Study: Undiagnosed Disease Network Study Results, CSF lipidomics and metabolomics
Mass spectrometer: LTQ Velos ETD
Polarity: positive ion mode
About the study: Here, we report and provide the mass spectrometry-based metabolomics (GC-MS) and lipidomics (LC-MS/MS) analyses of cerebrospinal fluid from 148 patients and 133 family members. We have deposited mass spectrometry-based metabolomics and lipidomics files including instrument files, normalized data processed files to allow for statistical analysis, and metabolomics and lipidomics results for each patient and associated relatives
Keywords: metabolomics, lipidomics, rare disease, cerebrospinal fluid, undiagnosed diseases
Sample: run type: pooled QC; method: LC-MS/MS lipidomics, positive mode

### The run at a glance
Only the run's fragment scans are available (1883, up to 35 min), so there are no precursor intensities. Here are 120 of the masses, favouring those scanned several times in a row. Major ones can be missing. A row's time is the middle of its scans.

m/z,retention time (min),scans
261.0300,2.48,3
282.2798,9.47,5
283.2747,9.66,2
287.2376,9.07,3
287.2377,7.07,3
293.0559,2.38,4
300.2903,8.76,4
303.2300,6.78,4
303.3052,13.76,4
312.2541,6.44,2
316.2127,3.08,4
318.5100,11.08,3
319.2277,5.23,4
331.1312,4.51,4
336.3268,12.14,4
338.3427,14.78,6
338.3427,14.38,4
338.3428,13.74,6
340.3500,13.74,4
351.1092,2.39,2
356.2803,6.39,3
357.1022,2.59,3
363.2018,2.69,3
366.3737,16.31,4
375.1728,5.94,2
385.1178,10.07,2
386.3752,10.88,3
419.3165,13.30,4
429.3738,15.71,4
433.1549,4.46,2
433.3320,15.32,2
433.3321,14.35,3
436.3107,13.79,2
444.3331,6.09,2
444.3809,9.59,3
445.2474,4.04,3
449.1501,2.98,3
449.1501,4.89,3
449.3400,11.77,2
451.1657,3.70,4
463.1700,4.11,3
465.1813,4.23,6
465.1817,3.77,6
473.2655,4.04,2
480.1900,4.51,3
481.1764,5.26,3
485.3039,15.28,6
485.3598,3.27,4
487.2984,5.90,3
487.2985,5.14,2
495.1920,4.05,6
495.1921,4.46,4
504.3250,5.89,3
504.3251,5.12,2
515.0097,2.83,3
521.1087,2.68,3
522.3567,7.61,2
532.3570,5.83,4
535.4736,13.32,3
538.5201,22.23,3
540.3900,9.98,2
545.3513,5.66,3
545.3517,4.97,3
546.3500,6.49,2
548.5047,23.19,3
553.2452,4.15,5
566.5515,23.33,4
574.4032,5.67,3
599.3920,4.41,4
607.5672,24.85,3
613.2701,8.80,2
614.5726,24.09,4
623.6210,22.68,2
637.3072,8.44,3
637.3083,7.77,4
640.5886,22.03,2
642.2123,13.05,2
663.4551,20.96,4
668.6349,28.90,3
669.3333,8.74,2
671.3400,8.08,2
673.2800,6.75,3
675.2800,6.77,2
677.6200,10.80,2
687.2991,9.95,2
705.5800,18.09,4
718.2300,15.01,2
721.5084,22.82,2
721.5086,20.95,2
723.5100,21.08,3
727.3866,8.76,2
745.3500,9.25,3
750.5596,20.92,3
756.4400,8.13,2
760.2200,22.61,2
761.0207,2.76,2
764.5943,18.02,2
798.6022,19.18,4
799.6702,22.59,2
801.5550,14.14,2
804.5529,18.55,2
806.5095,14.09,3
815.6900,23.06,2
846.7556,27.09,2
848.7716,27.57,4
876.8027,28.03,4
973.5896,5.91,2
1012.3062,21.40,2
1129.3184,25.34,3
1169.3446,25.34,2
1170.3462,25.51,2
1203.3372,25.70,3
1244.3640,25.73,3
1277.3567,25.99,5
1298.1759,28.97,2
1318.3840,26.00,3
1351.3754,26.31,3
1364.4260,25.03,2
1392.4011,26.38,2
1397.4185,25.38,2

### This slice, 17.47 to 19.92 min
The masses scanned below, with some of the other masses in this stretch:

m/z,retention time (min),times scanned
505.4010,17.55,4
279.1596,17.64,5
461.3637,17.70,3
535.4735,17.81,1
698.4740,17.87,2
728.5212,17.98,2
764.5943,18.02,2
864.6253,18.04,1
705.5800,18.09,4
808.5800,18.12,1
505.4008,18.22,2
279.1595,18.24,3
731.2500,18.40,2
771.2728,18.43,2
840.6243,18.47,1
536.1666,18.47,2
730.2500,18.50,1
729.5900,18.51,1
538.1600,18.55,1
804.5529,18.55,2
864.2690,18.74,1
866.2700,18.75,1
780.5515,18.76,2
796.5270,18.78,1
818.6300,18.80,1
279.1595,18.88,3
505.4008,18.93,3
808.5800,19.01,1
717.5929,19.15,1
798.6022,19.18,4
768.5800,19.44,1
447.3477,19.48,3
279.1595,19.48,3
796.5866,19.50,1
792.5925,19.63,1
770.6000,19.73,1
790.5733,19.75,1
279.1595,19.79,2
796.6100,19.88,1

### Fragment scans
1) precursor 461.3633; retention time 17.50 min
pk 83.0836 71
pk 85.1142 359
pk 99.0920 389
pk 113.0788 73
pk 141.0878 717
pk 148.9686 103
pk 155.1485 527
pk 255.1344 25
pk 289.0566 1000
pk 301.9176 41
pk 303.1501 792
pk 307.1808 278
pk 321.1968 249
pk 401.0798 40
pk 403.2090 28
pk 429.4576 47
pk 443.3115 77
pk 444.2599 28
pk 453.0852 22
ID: Composition C29H49O4+; not identified further. A better scan would help confirm this. Some main peaks are unassigned, so the spectrum may be mixed.

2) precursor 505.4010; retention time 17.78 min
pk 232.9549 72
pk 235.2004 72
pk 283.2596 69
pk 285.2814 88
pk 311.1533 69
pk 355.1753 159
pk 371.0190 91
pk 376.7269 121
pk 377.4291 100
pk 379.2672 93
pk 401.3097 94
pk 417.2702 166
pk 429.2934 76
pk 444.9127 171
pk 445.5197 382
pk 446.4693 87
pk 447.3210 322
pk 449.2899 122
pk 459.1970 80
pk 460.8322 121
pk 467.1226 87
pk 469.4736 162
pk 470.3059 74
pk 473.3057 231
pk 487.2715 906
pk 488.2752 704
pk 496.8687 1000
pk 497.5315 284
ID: Tentative composition C30H53N2O4+. A better scan would help confirm this. Some main peaks are unassigned, so the spectrum may be mixed.

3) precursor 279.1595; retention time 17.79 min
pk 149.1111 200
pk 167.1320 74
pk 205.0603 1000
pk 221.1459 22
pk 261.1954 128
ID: Composition C16H23O4+; not identified further. A better scan would help confirm this. Some main peaks are unassigned, so the spectrum may be mixed.

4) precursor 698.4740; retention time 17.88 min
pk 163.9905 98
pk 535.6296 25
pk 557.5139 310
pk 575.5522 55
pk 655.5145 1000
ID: Composition C36H70NNaO8P+; not identified further. A better scan would help confirm this. Some main peaks are unassigned, so the spectrum may be mixed.

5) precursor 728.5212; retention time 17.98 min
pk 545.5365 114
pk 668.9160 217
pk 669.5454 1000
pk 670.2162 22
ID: Composition C38H76NNaO8P+; not identified further. A better scan would help confirm this.

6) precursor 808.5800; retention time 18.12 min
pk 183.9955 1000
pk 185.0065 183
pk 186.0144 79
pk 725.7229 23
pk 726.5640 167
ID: A weak lead: PC 38:6, C46H80NO8P, [M+H]+. What was isolated is the M+2 isotope of that ion. (p = 0.51)

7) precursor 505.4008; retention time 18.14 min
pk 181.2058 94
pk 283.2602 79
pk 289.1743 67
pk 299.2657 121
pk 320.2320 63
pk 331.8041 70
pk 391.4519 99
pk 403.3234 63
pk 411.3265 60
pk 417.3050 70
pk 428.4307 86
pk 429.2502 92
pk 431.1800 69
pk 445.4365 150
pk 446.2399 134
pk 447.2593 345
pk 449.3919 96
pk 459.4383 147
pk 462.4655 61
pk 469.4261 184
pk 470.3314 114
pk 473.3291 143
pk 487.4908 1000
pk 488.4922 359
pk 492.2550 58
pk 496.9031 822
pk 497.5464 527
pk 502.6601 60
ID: Tentative composition C30H53N2O4+. A better scan would help confirm this.

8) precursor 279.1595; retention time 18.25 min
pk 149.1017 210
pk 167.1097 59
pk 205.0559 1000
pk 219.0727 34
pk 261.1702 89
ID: Tentative composition C16H23O4+. A better scan would help confirm this. Some main peaks are unassigned, so the spectrum may be mixed.

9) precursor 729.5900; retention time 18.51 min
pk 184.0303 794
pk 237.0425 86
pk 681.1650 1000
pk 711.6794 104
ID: Tentative composition C41H82N2O6P+. A better scan would help confirm this. Some main peaks are unassigned, so the spectrum may be mixed.

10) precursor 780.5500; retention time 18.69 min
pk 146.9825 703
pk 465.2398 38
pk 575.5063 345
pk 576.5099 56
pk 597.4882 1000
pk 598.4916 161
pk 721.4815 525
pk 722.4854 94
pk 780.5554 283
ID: A weak lead: PC 34:2, C42H80NO8P, [M+Na]+. (p = 0.60).
Peak formulas, by exact mass:
- m/z 780.5554 precursor
- m/z 721.4815 C39H71NaO8P+ loss of C3H9N
- m/z 575.5063 C37H67O4+
- m/z 146.9825 C2H5NaO4P+

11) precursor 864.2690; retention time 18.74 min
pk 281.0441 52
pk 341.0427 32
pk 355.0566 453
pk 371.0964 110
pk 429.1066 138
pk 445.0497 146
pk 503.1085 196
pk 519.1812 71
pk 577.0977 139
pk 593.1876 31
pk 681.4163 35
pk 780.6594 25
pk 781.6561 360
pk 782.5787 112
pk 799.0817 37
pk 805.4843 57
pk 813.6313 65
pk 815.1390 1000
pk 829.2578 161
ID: Likely siloxane background ion. A better scan would help confirm this. (p = 0.93)

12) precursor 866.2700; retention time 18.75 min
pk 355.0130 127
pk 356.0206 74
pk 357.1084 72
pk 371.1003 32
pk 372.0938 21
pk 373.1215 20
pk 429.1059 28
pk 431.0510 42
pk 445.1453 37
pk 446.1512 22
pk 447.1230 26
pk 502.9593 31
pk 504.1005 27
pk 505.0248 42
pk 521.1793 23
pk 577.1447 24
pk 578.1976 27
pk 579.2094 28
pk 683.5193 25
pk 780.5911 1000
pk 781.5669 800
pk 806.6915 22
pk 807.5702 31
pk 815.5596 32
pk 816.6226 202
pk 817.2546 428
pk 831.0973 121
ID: Likely siloxane background ion. A better scan would help confirm this. (p = 0.92)

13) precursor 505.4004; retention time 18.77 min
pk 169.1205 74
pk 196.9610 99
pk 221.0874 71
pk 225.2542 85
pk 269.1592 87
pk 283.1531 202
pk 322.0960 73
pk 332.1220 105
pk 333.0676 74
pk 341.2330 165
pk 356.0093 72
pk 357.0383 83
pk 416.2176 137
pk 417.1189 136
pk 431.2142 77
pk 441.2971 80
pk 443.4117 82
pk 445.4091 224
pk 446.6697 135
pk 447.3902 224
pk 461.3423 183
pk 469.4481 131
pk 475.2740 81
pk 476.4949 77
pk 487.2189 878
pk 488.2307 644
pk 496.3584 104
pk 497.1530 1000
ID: Tentative composition C30H53N2O4+. A better scan would help confirm this.

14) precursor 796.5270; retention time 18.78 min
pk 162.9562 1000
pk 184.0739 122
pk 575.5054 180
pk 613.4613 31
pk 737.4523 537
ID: Comes out with scan 10, and the two masses fit one molecule, C42H80NO8P, as [M+Na]+ there and [M+K]+ here. The ion is then C42H80KNO8P+.
Peak formulas, by exact mass:
- m/z 737.4523 C39H71KO8P+ loss of C3H9N
- m/z 575.5054 C37H67O4+
- m/z 162.9562 C2H5KO4P+

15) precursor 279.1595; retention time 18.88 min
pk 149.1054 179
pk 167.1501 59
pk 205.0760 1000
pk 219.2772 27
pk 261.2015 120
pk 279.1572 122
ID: Composition C16H23O4+; not identified further. A better scan would help confirm this. Some main peaks are unassigned, so the spectrum may be mixed.

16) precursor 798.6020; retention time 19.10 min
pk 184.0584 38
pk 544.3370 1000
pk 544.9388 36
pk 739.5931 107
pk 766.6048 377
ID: Composition C45H85NO8P+; not identified further. A better scan would help confirm this.

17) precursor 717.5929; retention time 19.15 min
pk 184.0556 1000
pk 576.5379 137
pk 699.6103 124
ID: Tentative composition C40H82N2O6P+. A better scan would help confirm this. Some main peaks are unassigned, so the spectrum may be mixed.

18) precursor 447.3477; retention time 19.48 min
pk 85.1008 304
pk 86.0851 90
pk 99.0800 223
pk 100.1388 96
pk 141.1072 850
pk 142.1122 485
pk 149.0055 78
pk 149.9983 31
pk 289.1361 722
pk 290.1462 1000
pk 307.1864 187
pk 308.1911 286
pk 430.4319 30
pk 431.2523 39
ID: Tentative composition C28H47O4+. Some main peaks are unassigned, so the spectrum may be mixed.

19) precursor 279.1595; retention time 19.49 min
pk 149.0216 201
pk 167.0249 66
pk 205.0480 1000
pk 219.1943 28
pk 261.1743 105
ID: Composition C16H23O4+; not identified further. A better scan would help confirm this. Some main peaks are unassigned, so the spectrum may be mixed.

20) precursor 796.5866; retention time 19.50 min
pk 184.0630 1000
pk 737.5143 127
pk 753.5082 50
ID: Tentative composition C45H83NO8P+. A better scan would help confirm this.

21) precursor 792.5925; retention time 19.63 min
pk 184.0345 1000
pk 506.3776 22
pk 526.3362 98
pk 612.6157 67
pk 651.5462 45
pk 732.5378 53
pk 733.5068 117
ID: Tentative composition C46H83NO7P+. A better scan would help confirm this. Some main peaks are unassigned, so the spectrum may be mixed.

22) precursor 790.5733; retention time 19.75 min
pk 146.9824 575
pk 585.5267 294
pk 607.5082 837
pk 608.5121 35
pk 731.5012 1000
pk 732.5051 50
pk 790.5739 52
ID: Likely formula C44H82NO7P ([M+Na]+, ion C44H82NNaO7P+). (p = 0.75). Likely class: Glycerophospholipids.
Peak formulas, by exact mass:
- m/z 790.5739 precursor
- m/z 731.5012 C41H73NaO7P+ loss of C3H9N
- m/z 585.5267 C39H69O3+
- m/z 146.9824 C2H5NaO4P+

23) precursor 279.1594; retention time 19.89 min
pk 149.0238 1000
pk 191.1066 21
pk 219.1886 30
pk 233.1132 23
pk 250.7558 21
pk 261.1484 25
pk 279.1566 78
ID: Tentatively Dibutyl phthalate, CCCCOC(=O)c1ccccc1C(=O)OCCCC or a related isomer (C16H22O4, [M+H]+). (p = 0.51). Likely class: Benzene and substituted derivatives.
Peak formulas, by exact mass:
- m/z 279.1566 precursor
- m/z 149.0238 C8H5O3+ loss of C8H18O

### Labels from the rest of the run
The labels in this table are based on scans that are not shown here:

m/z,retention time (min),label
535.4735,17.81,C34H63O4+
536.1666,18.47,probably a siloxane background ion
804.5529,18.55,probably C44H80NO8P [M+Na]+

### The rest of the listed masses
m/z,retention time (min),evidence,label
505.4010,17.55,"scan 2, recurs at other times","tentatively C30H53N2O4+ (the spectrum may be mixed) (perhaps background, or a peak's tail)"
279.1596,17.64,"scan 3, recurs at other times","probably C16H23O4+ (the spectrum may be mixed) (perhaps background, or a peak's tail)"
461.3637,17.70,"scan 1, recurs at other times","probably C29H49O4+ (the spectrum may be mixed) (perhaps background, or a peak's tail)"
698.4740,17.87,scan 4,probably C36H70NNaO8P+ (the spectrum may be mixed)
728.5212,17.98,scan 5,probably C38H76NNaO8P+
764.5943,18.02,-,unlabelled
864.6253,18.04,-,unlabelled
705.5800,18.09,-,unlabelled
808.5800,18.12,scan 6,perhaps an isotope peak of C46H81NO8P+
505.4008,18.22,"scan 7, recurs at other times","tentatively C30H53N2O4+ (perhaps background, or a peak's tail)"
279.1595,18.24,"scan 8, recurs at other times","tentatively C16H23O4+ (the spectrum may be mixed) (perhaps background, or a peak's tail)"
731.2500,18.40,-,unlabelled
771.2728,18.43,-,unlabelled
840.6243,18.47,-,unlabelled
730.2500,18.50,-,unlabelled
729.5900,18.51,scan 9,tentatively C41H82N2O6P+ (the spectrum may be mixed)
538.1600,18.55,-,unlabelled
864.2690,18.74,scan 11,probably a siloxane background ion
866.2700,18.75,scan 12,probably a siloxane background ion
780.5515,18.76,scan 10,"tentatively PC 34:2, C42H80NO8P [M+Na]+"
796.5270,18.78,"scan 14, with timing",probably [M+K]+ of the molecule that gives 780.5515 (tentatively PC 34:2)
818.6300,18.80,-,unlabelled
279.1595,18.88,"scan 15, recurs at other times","probably C16H23O4+ (the spectrum may be mixed) (perhaps background, or a peak's tail)"
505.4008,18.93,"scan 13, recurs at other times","tentatively C30H53N2O4+ (perhaps background, or a peak's tail)"
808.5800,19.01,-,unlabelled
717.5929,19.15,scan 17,tentatively C40H82N2O6P+ (the spectrum may be mixed)
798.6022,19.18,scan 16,probably C45H85NO8P+
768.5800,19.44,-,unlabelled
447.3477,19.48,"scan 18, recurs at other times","tentatively C28H47O4+ (the spectrum may be mixed) (perhaps background, or a peak's tail)"
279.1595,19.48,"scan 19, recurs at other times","probably C16H23O4+ (the spectrum may be mixed) (perhaps background, or a peak's tail)"
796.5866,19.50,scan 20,tentatively C45H83NO8P+
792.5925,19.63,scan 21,tentatively C46H83NO7P+ (the spectrum may be mixed)
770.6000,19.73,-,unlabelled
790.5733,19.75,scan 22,probably C44H82NO7P [M+Na]+
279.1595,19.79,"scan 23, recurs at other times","tentatively Dibutyl phthalate or an isomer, C16H22O4 [M+H]+, usually a lab contaminant (perhaps background, or a peak's tail)"
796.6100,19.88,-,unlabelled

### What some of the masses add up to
- At 18.76 min, 2 masses probably come from one molecule, tentatively PC 34:2 (C42H80NO8P): 780.5515 [M+Na]+ and 796.5270 [M+K]+.